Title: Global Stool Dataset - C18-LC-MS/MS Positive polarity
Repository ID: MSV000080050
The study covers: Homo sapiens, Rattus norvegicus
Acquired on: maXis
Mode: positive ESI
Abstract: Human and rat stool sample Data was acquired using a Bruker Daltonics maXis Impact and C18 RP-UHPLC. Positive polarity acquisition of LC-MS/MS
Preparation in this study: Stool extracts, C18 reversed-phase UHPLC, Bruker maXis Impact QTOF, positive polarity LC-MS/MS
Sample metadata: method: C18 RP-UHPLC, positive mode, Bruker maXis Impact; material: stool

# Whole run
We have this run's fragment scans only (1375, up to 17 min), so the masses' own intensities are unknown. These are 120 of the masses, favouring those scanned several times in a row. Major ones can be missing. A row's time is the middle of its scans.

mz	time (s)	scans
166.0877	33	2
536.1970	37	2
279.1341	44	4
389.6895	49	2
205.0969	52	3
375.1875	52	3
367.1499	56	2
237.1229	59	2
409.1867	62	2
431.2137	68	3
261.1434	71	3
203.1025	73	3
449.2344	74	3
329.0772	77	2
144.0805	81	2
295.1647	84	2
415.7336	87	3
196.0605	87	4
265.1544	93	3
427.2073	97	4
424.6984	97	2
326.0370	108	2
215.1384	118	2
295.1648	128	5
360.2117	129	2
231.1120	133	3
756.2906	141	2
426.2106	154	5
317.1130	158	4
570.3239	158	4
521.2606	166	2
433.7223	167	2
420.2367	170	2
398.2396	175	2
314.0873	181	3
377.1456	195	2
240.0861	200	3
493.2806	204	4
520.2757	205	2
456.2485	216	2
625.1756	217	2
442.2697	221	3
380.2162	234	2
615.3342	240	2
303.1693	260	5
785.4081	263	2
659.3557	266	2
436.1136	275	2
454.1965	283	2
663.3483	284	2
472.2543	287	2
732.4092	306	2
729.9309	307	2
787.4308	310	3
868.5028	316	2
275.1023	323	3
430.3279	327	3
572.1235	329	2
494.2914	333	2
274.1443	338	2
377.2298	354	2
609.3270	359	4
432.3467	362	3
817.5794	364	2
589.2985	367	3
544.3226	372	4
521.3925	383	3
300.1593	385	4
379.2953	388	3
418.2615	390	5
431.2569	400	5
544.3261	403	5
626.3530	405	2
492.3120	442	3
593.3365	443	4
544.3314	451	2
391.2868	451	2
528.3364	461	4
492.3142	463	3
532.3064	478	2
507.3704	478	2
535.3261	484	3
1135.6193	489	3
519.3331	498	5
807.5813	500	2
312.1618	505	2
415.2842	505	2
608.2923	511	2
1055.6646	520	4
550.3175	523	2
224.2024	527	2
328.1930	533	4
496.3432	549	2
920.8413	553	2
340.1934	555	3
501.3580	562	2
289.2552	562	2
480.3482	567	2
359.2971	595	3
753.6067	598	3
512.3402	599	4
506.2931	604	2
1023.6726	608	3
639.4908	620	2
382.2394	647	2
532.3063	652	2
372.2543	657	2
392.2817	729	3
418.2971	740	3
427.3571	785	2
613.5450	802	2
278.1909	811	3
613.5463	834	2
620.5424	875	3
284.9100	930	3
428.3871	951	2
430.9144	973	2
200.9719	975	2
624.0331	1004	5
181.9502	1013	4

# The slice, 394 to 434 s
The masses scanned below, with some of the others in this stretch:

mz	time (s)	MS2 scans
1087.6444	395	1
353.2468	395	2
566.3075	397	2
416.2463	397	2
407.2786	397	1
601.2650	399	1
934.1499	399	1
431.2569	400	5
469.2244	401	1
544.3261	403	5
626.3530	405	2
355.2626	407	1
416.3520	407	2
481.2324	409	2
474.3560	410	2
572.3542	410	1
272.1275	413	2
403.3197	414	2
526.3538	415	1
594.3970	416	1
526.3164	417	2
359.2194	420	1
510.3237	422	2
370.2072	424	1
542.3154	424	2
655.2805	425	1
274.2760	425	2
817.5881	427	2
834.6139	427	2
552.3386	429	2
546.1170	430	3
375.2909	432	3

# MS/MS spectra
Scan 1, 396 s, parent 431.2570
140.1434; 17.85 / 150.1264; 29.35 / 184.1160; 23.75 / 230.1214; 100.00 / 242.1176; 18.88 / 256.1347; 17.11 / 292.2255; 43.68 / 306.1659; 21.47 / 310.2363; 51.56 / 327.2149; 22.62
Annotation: Fragments with one fitting formula: 140.1434 C9H18N+. Formula: undetermined. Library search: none.

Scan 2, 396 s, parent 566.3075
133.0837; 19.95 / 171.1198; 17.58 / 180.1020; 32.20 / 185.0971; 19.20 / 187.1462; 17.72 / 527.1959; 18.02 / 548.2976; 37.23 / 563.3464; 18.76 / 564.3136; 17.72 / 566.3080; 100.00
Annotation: Best ion formula, uncertain: C31H45NNaO7+. Another ion of the same compound would help confirm this. Confidence 0.69.
Peaks:
- 566.3080 C31H45NNaO7+ precursor
- 548.2976 C31H43NNaO6+ (loss of H2O)
- 185.0971 C13H13O+

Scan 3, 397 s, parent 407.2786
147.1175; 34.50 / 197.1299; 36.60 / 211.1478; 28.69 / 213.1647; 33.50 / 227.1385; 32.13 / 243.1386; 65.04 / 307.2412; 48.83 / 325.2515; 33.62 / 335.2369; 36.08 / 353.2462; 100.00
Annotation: Ion formula C24H39O5+; adduct and structure open. A better scan would help confirm this.

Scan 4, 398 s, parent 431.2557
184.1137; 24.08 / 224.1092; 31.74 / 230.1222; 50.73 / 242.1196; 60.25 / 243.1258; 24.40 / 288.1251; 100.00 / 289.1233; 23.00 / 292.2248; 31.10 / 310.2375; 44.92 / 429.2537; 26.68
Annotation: Formula: undetermined. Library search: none.

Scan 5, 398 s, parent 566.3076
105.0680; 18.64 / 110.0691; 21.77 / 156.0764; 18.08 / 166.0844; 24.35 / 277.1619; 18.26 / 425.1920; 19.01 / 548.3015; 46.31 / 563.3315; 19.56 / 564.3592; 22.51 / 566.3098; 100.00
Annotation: Likely formula C31H45NO7 ([M+Na]+, ion C31H45NNaO7+). Another ion of the same compound would help confirm this. Confidence 0.79.
Peaks:
- 566.3098 C31H45NNaO7+ precursor
- 548.3015 C31H43NNaO6+ (loss of H2O)
- 425.1920 C23H30NaO6+ (loss of C8H15NO)
- 277.1619 C20H21O+
- 166.0844 C7H13NNaO2+

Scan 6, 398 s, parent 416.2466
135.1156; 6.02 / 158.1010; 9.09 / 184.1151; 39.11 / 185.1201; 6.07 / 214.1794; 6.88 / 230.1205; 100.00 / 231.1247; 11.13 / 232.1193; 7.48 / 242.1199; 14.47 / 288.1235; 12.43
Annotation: Best ion formula, uncertain: C21H38NO5S+. A better scan would help confirm this. Confidence 0.51.
Peaks:
- 242.1199 C12H20NO2S+ (loss of C9H18O3)
- 232.1193 C10H18NO5+ (loss of C11H20S)
- 230.1205 C11H20NO2S+ (loss of C10H18O3)
- 214.1794 C12H24NO2+
- 184.1151 C10H18NS+
- 158.1010 C8H16NS+
- 135.1156 C10H15+

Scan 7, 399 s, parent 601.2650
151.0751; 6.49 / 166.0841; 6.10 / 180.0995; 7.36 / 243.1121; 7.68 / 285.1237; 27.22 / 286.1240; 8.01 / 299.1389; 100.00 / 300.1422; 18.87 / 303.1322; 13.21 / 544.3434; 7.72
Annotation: Likely formula C33H36N4O7 ([M+H]+, ion C33H37N4O7+). Confidence 0.87. Likely class: Tetrapyrroles and derivatives.
Peaks:
- 286.1240 C20H16NO+
- 285.1237 C16H17N2O3+
- 180.0995 C5H14N3O4+
- 151.0751 C9H11O2+

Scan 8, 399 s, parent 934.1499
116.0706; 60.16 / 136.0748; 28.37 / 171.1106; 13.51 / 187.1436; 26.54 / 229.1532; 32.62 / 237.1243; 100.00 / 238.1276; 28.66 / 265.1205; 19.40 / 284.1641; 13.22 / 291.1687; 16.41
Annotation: [M+Na]+ of C27H44N7O20P3S; probably 3-Hydroxy-3-methylglutaryl-CoA, CC(O)(CC(=O)O)CC(=O)SCCNC(=O)CCNC(=O)C(O)C(C)(C)COP(=O)(O)OP(=O)(O)OCC1OC(n2cnc3c(N)ncnc32)C(O)C1OP(=O)(O)O or a near isomer. A better scan would help confirm this. Confidence 0.74.
Peaks:
- 187.1436 C9H19N2O2+
- 116.0706 C5H10NO2+
Candidates for C27H44N7O20P3S [M+Na]+, with the chance of each:
- 3-Hydroxy-3-methylglutaryl-CoA, CC(O)(CC(=O)O)CC(=O)SCCNC(=O)CCNC(=O)C(O)C(C)(C)COP(=O)(O)OP(=O)(O)OCC1OC(n2cnc3c(N)ncnc32)C(O)C1OP(=O)(O)O: 0.40
- 3-Hydroxyadipyl-CoA, CC(C)(COP(=O)(O)OP(=O)(O)OCC1OC(n2cnc3c(N)ncnc32)C(O)C1OP(=O)(O)O)C(O)C(=O)NCCC(=O)NCCSC(=O)CC(O)CCC(=O)O: 0.04
- other: 0.56

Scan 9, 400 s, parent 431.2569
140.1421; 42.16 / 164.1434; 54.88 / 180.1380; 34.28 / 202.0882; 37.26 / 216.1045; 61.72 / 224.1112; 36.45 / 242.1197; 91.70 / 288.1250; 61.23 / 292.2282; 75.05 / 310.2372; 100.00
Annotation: Fragments with one fitting formula: 140.1421 C9H18N+. Formula: undetermined. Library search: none.

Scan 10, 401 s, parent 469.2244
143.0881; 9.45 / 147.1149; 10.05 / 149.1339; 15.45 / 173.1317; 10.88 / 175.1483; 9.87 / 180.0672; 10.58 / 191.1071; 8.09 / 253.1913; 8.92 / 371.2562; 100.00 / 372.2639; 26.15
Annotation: Fragments with one fitting formula: 149.1339 C11H17+. Formula: undetermined. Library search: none.

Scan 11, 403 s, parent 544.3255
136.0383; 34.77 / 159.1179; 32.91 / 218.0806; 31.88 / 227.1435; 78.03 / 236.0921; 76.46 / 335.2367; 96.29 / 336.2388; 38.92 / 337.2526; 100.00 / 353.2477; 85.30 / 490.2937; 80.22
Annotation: Likely formula C31H45NO7 ([M+H]+, ion C31H46NO7+). Confidence 0.93.
Peaks:
- 490.2937 C31H40NO4+ (loss of 3 H2O)
- 353.2477 C24H33O2+ (loss of C7H13NO5)
- 337.2526 C24H33O+
- 335.2367 C24H31O+
- 236.0921 C12H14NO4+
- 227.1435 C16H19O+
- 218.0806 C12H12NO3+
- 159.1179 C12H15+
- 136.0383 C7H6NO2+
Candidates for C31H45NO7 [M+H]+, with the chance of each:
- CC(CCC(=O)Nc1ccc(O)c(C(=O)O)c1)C1CCC2C3C(O)CC4CC(O)CCC4(C)C3CC(O)C12C (in silico): 0.19
- other: 0.81

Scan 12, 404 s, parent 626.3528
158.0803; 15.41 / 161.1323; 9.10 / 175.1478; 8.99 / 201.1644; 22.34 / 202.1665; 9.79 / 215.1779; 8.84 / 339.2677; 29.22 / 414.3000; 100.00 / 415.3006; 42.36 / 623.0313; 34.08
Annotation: [M+H]+ of C32H51NO11; a weak lead is Glycochenodeoxycholic acid 3-glucuronide, CC(CCC(=O)NCC(=O)O)C1CCC2C3C(O)CC4CC(OC5OC(C(=O)O)C(O)C(O)C5O)CCC4(C)C3CCC12C or something close to it. Confidence 0.52. Likely class: Steroids and steroid derivatives.
Peaks:
- 414.3000 C26H40NO3+
- 339.2677 C24H35O+
- 215.1779 C16H23+
- 201.1644 C15H21+
- 175.1478 C13H19+
- 161.1323 C12H17+
- 158.0803 C7H12NO3+
Candidates for C32H51NO11 [M+H]+, with the chance of each:
- Glycochenodeoxycholic acid 3-glucuronide, CC(CCC(=O)NCC(=O)O)C1CCC2C3C(O)CC4CC(OC5OC(C(=O)O)C(O)C(O)C5O)CCC4(C)C3CCC12C: 0.43
- CC(CCC(=O)NCC(=O)O)C1CCC2C3CCC4CC(OC5OC(C(=O)O)C(O)C(O)C5O)CCC4(C)C3CC(O)C12C (in silico): 0.05
- other: 0.52

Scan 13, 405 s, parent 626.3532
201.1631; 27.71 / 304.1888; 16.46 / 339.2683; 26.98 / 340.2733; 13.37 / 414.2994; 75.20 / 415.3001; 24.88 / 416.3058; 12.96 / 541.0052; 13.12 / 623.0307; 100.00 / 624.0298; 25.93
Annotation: Best ion formula, uncertain: C32H52NO11+.

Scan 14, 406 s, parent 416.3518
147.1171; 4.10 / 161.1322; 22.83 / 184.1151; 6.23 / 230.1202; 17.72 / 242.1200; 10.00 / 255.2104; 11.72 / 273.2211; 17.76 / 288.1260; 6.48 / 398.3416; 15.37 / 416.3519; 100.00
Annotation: Tentatively Tomatidine, CC1CCC2(NC1)OC1CC3C4CCC5CC(O)CCC5(C)C4CCC3(C)C1C2C (C27H45NO2, [M+H]+). Confidence 0.68.
Peaks:
- 416.3519 C27H46NO2+ precursor
- 398.3416 C27H44NO+ (loss of H2O)
- 273.2211 C19H29O+ (loss of C8H17NO)
- 255.2104 C19H27+ (loss of C8H19NO2)
- 161.1322 C12H17+
- 147.1171 C11H15+
Candidates for C27H45NO2 [M+H]+, with the chance of each:
- Tomatidine, CC1CCC2(NC1)OC1CC3C4CCC5CC(O)CCC5(C)C4CCC3(C)C1C2C: 0.68
- CC1=C(CCC(C)CN)OC2CC3C4CCC5CC(O)CCC5(C)C4CCC3(C)C12: 0.04
- COC1CCC2C(CCC3C2CCC2(C)C3CC3OC4(CCC(C)CN4)C(C)C32)C1: 0.03
- other: 0.25

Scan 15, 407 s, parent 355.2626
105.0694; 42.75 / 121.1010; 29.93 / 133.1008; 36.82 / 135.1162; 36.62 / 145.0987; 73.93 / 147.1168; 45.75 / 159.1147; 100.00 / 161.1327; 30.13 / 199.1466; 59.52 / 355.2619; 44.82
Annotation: Best ion formula, uncertain: C24H35O2+. Confidence 0.84. Likely class: Steroids and steroid derivatives.
Peaks:
- 355.2619 C24H35O2+ precursor
- 199.1466 C15H19+ (loss of C9H16O2)
- 161.1327 C12H17+ (loss of C12H18O2)
- 147.1168 C11H15+
- 135.1162 C10H15+
- 133.1008 C10H13+
- 121.1010 C9H13+
- 105.0694 C8H9+

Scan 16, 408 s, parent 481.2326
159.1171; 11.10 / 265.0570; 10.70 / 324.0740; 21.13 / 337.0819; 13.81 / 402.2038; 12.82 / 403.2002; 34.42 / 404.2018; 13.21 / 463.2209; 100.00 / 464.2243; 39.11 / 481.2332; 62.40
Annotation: Neutral losses: H2O to 463.2209. Formula candidates: C22H33N4O8+ 0.25. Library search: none.

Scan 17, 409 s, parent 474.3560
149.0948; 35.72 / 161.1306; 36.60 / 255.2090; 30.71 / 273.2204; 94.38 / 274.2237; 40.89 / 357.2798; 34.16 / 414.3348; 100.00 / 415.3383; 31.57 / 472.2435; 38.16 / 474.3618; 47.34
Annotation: Ion formula C29H48NO4+; adduct and structure open. A better scan would help confirm this. Confidence 0.90.
Peaks:
- 474.3618 C29H48NO4+ precursor
- 414.3348 C27H44NO2+ (loss of C2H4O2)
- 357.2798 C24H37O2+ (loss of C5H11NO2)
- 273.2204 C19H29O+
- 255.2090 C19H27+
- 149.0948 C10H13O+

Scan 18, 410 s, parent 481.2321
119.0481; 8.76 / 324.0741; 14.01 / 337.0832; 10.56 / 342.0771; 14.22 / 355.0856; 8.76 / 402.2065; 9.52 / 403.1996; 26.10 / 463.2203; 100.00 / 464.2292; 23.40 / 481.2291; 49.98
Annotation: Neutral losses: H2O to 463.2203. Formula candidates: C22H33N4O8+ 0.24. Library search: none.

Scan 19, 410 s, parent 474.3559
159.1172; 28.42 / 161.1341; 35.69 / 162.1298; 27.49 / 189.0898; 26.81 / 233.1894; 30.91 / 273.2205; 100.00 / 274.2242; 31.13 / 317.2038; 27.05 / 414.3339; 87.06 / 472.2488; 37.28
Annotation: Ion formula C29H48NO4+; adduct and structure open. A better scan would help confirm this. Confidence 0.90.
Peaks:
- 414.3339 C27H44NO2+ (loss of C2H4O2)
- 273.2205 C19H29O+
- 233.1894 C16H25O+
- 189.0898 C12H13O2+
- 162.1298 C11H16N+
- 161.1341 C12H17+
- 159.1172 C12H15+

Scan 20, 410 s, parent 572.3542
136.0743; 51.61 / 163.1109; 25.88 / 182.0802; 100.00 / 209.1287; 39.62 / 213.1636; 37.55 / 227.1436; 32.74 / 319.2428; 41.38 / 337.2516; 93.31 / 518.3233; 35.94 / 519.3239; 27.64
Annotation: [M+H]+ of C33H49NO7; a weak lead is Tyr-CA, CC(CCC(=O)NC(Cc1ccc(O)cc1)C(=O)O)C1CCC2C3C(O)CC4CC(O)CCC4(C)C3CC(O)C12C or something close to it. A better scan would help confirm this. Confidence 0.64.
Peaks:
- 518.3233 C33H44NO4+ (loss of 3 H2O)
- 337.2516 C24H33O+
- 319.2428 C24H31+
- 227.1436 C16H19O+
- 213.1636 C16H21+
- 182.0802 C9H12NO3+
- 163.1109 C11H15O+
Candidates for C33H49NO7 [M+H]+, with the chance of each:
- Tyr-CA, CC(CCC(=O)NC(Cc1ccc(O)cc1)C(=O)O)C1CCC2C3C(O)CC4CC(O)CCC4(C)C3CC(O)C12C: 0.35
- other: 0.65

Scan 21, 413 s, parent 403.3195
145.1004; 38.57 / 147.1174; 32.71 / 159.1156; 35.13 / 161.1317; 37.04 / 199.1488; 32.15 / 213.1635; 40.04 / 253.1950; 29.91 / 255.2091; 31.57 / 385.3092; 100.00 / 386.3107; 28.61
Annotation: Ion formula C26H43O3+; adduct and structure open. A better scan would help confirm this. Confidence 0.97.
Peaks:
- 385.3092 C26H41O2+ (loss of H2O)
- 255.2091 C19H27+ (loss of C7H16O3)
- 213.1635 C16H21+ (loss of C10H22O3)
- 199.1488 C15H19+
- 161.1317 C12H17+
- 159.1156 C12H15+
- 147.1174 C11H15+
- 145.1004 C11H13+
Candidates, with the chance of each:
- CC(CCC(O)CCO)C1CCC2C3C(O)CC4CC(O)CCC4(C)C3CC(O)C12C as [M+H-2H2O]+: 0.18
- C=C1C(O)CC(=CC=C2CCCC3(C)C2CCC3C(C)CCCC(C)O)CC1O as [M+H]+: 0.05
- other: 0.77

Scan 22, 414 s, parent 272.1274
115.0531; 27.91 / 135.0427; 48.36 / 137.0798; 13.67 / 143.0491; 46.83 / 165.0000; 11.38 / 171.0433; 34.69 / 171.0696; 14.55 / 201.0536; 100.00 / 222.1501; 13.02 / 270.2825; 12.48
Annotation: Tentatively Piperyline, O=C(C=CC=Cc1ccc2c(c1)OCO2)N1CCCC1 (C16H17NO3, [M+H]+). Confidence 0.58.
Peaks:
- 201.0536 C12H9O3+ (loss of C4H9N)
- 171.0433 C11H7O2+ (loss of C5H11NO)
- 143.0491 C10H7O+ (loss of C6H11NO2)
- 135.0427 C8H7O2+ (loss of C8H11NO)
- 115.0531 C9H7+ (loss of C7H11NO3)
Candidates for C16H17NO3 [M+H]+, with the chance of each:
- Piperyline, O=C(C=CC=Cc1ccc2c(c1)OCO2)N1CCCC1: 0.58
- other: 0.42

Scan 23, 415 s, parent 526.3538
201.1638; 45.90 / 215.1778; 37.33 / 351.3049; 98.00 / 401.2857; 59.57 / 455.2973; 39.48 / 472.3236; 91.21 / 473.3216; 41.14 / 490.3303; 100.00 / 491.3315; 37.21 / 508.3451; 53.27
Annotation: Likely formula C29H51NO5S ([M+H]+, ion C29H52NO5S+). Confidence 0.94.
Peaks:
- 508.3451 C29H50NO4S+ (loss of H2O)
- 472.3236 C29H46NO2S+ (loss of 3 H2O)
- 455.2973 C29H43O2S+
- 401.2857 C26H41OS+
- 351.3049 C26H39+
- 215.1778 C16H23+
- 201.1638 C15H21+

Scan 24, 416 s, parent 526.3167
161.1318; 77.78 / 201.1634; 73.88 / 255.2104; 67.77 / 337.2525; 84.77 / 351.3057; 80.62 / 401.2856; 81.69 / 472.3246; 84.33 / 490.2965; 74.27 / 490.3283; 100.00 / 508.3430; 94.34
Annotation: Best ion formula, uncertain: C31H44NO6+. Another ion of the same compound would help confirm this. Confidence 0.81.
Peaks:
- 490.2965 C31H40NO4+ (loss of 2 H2O)
- 401.2856 C29H37O+ (loss of C2H7NO5)
- 351.3057 C26H39+ (loss of C5H5NO6)
- 337.2525 C24H33O+ (loss of C7H11NO5)
- 255.2104 C19H27+
- 201.1634 C15H21+
- 161.1318 C12H17+

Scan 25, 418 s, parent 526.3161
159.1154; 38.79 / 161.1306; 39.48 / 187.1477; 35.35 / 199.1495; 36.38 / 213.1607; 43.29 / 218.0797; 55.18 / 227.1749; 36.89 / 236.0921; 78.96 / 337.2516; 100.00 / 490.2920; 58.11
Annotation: Best ion formula, uncertain: C31H44NO6+. Another ion of the same compound would help confirm this. Confidence 0.87.
Peaks:
- 490.2920 C31H40NO4+ (loss of 2 H2O)
- 337.2516 C24H33O+ (loss of C7H11NO5)
- 236.0921 C12H14NO4+
- 199.1495 C15H19+
- 187.1477 C14H19+

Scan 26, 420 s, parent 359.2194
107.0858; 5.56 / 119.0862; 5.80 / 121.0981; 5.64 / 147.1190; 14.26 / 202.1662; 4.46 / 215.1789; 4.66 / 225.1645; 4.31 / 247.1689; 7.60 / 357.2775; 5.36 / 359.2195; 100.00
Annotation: Likely formula C20H32O4 ([M+Na]+, ion C20H32NaO4+). A better scan would help confirm this. Confidence 0.79.
Peaks:
- 359.2195 C20H32NaO4+ precursor
- 147.1190 C11H15+
- 119.0862 C9H11+
- 107.0858 C8H11+
Candidates for C20H32O4 [M+Na]+, with the chance of each:
- CC12CCC(O)CC1CCC1C2CC(O)C2(C)C(C(=O)O)CCC12: 0.05
- CC1(C(=O)O)CCCC2(C)C3CCC4CC3(CCC12)CC4(O)CO: 0.03
- C=C1CCC2C(C)(C(=O)O)CCCC2(C)C1CC=C(C)C(O)CO: 0.03
- other: 0.89

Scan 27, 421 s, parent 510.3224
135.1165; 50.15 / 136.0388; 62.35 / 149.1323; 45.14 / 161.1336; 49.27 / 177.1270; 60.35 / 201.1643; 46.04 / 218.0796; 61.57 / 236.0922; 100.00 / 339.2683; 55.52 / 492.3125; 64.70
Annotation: Best ion formula, uncertain: C31H44NO5+. Confidence 0.70.
Peaks:
- 492.3125 C31H42NO4+ (loss of H2O)
- 339.2683 C24H35O+ (loss of C7H9NO4)
- 236.0922 C12H14NO4+
- 218.0796 C12H12NO3+
- 201.1643 C15H21+
- 177.1270 C12H17O+
- 161.1336 C12H17+
- 149.1323 C11H17+
- 136.0388 C7H6NO2+
- 135.1165 C10H15+
Candidates for C31H45NO6 [M+H-H2O]+, with the chance of each:
- CC(CCC(=O)Nc1ccc(O)c(C(=O)O)c1)C1CCC2C3CCC4CC(O)CCC4(C)C3CC(O)C12C (in silico): 0.20
- other: 0.80

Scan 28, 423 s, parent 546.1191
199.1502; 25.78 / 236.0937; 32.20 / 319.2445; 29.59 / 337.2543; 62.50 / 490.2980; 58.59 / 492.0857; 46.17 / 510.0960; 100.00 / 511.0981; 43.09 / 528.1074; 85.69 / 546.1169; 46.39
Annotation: Likely formula C27H19N3O10 ([M+H]+, ion C27H20N3O10+).

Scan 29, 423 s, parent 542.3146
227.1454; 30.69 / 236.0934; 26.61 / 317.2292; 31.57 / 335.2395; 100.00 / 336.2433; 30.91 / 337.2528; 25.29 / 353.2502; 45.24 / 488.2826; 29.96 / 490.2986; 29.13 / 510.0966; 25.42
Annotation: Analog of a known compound (CC(CCC(=O)NCCS(=O)(=O)O)C1CCC2C3C(O)CC4CC(=O)CCC4(C)C3CC(O)C12C); mass difference +28.0313, +C2H4. 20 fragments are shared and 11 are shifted. That gives C28H47NO7S ([M+H]+). The scaffold is a hypothesis.
Peaks:
- 488.2826 C28H42NO4S+ (loss of 3 H2O)
- 353.2502 C21H37O2S+ (loss of C7H11NO5)
- 335.2395 C21H35OS+
- 317.2292 C21H33S+

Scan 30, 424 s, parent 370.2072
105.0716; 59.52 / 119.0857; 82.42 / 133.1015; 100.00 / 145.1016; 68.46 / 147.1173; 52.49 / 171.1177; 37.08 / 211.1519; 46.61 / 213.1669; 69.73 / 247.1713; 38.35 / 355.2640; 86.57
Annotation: Best ion formula, uncertain: C19H32NO4S+. A better scan would help confirm this. Confidence 0.75.
Peaks:
- 211.1519 C13H23S+ (loss of C6H9NO4)
- 171.1177 C13H15+
- 147.1173 C11H15+
- 145.1016 C11H13+
- 133.1015 C10H13+
- 119.0857 C9H11+
- 105.0716 C8H9+

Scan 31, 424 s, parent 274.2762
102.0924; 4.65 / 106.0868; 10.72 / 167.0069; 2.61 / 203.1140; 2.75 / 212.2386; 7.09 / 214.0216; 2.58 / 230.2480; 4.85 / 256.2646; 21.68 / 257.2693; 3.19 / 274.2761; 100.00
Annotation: Best ion formula, uncertain: C16H36NO2+. Confidence 0.86.
Peaks:
- 274.2761 C16H36NO2+ precursor
- 256.2646 C16H34NO+ (loss of H2O)
- 230.2480 C14H32NO+ (loss of C2H4O)
- 212.2386 C14H30N+ (loss of C2H6O2)
- 106.0868 C4H12NO2+ (loss of C12H24)
- 102.0924 C5H12NO+ (loss of C11H24O)
Candidates, with the chance of each:
- Palmitic acid, CCCCCCCCCCCCCCCC(=O)O as [M+NH4]+: 0.21
- Lauryldiethanolamine, CCCCCCCCCCCCN(CCO)CCO as [M+H]+: 0.04
- other: 0.75

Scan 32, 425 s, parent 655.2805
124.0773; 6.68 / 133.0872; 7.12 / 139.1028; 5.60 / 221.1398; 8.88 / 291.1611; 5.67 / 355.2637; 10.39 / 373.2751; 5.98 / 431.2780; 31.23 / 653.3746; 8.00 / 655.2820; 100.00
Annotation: Best ion formula, uncertain: C34H40N4NaO8+. Another ion of the same compound would help confirm this. Confidence 0.55.
Peaks:
- 655.2820 C34H40N4NaO8+ precursor
- 124.0773 C7H10NO+

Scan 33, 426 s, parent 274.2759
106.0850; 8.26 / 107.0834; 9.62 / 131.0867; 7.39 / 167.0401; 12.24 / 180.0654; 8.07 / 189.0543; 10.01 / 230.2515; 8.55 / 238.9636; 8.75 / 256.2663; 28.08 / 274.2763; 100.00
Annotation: Best ion formula, uncertain: C16H36NO2+.

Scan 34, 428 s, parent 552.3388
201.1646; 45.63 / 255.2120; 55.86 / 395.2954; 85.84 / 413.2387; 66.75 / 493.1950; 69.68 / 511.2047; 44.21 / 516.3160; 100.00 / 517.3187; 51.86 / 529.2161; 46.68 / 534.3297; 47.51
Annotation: Best ion formula, uncertain: C30H50NO6S+. Confidence 0.87.
Peaks:
- 534.3297 C30H48NO5S+ (loss of H2O)
- 516.3160 C30H46NO4S+ (loss of 2 H2O)
- 413.2387 C22H37O5S+ (loss of C8H13NO)
- 255.2120 C19H27+
- 201.1646 C15H21+

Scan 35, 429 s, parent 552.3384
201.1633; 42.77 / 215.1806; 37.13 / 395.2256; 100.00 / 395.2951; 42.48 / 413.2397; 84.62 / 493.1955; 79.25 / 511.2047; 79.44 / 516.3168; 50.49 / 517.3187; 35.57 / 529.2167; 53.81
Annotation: Best ion formula, uncertain: C30H50NO6S+. A better scan would help confirm this. Confidence 0.86.
Peaks:
- 516.3168 C30H46NO4S+ (loss of 2 H2O)
- 413.2397 C22H37O5S+ (loss of C8H13NO)
- 395.2256 C22H35O4S+ (loss of C8H15NO2)
- 215.1806 C16H23+
- 201.1633 C15H21+

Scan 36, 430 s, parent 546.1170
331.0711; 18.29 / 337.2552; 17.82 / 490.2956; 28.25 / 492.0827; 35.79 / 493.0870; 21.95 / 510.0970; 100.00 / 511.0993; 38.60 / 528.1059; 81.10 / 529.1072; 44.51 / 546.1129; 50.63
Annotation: Likely formula C27H19N3O10 ([M+H]+, ion C27H20N3O10+). A better scan would help confirm this. Confidence 0.88.
Peaks:
- 546.1129 C27H20N3O10+ precursor
- 528.1059 C27H18N3O9+ (loss of H2O)
- 510.0970 C27H16N3O8+ (loss of 2 H2O)
- 493.0870 C24H17N2O10+ (loss of C3H3N)
- 492.0827 C27H14N3O7+ (loss of 3 H2O)
- 331.0711 C19H11N2O4+

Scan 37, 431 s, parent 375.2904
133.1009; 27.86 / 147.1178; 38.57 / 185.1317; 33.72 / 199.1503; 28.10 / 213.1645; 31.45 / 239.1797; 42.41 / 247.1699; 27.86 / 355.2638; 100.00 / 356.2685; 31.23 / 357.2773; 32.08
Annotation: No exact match. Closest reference: 1beta,3alpha,7alpha-Trihydroxy-5beta-cholan-24-oic Acid, CC(CCC(=O)O)C1CCC2C3C(O)CC4CC(O)CC(O)C4(C)C3CCC12C ([M+H-H2O]+ 391.2843), shifted by -15.9949 (-O). 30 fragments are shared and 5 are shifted. Ion formula C24H39O3+. The link is tentative.
Peaks:
- 357.2773 C24H37O2+ (loss of H2O)
- 247.1699 C16H23O2+ (loss of C8H16O)
- 213.1645 C16H21+ (loss of C8H18O3)
- 199.1503 C15H19+ (loss of C9H20O3)
- 185.1317 C14H17+ (loss of C10H22O3)
- 147.1178 C11H15+
- 133.1009 C10H13+

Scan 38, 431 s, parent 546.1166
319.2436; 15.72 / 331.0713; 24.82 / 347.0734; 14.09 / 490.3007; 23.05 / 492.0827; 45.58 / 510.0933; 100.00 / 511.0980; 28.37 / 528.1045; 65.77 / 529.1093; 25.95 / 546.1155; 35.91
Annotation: Best ion formula, uncertain: C27H20N3O10+. Confidence 0.52.
Peaks:
- 546.1155 C27H20N3O10+ precursor
- 528.1045 C27H18N3O9+ (loss of H2O)
- 510.0933 C27H16N3O8+ (loss of 2 H2O)
- 492.0827 C27H14N3O7+ (loss of 3 H2O)
- 331.0713 C19H11N2O4+

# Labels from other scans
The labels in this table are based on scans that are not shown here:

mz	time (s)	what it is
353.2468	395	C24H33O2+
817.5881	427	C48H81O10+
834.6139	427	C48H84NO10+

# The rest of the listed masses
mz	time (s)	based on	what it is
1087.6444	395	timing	probably [2M+H]+ of the molecule that gives 566.3075 (C31H45NO7)
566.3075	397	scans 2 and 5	probably C31H45NO7 [M+Na]+
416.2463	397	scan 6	tentatively C21H38NO5S+
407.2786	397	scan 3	probably C24H39O5+
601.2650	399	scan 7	probably C33H36N4O7 [M+H]+
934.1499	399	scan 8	likely 3-Hydroxy-3-methylglutaryl-CoA or an isomer, C27H44N7O20P3S [M+Na]+
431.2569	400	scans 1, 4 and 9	unknown
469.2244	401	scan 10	unknown
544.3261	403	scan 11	probably C31H45NO7 [M+H]+
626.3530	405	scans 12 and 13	tentatively Glycochenodeoxycholic acid 3-glucuronide or an isomer, C32H51NO11 [M+H]+
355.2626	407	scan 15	tentatively C24H35O2+
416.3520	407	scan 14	tentatively Tomatidine, C27H45NO2 [M+H]+
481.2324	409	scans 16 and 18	unknown
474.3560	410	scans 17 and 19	probably C29H48NO4+
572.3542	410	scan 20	tentatively Tyr-CA or an isomer, C33H49NO7 [M+H]+
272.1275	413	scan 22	tentatively Piperyline, C16H17NO3 [M+H]+
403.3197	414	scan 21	probably C26H43O3+
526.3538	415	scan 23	probably C29H51NO5S [M+H]+
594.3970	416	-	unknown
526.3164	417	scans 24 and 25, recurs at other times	tentatively C31H44NO6+ (perhaps background, or a peak's tail)
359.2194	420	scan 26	probably C20H32O4 [M+Na]+
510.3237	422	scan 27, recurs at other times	tentatively C31H44NO5+ (perhaps background, or a peak's tail)
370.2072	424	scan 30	tentatively C19H32NO4S+
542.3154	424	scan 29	probably C28H47NO7S [M+H]+
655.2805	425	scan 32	tentatively C34H40N4NaO8+
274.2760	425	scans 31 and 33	tentatively C16H36NO2+
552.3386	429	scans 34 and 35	tentatively C30H50NO6S+
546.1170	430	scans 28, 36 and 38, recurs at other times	probably C27H19N3O10 [M+H]+ (perhaps background, or a peak's tail)
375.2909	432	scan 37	C24H39O3+

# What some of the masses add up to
- At 397 s, 2 masses probably come from one molecule, C31H45NO7: 566.3075 [M+Na]+ and 1087.6444 [2M+H]+.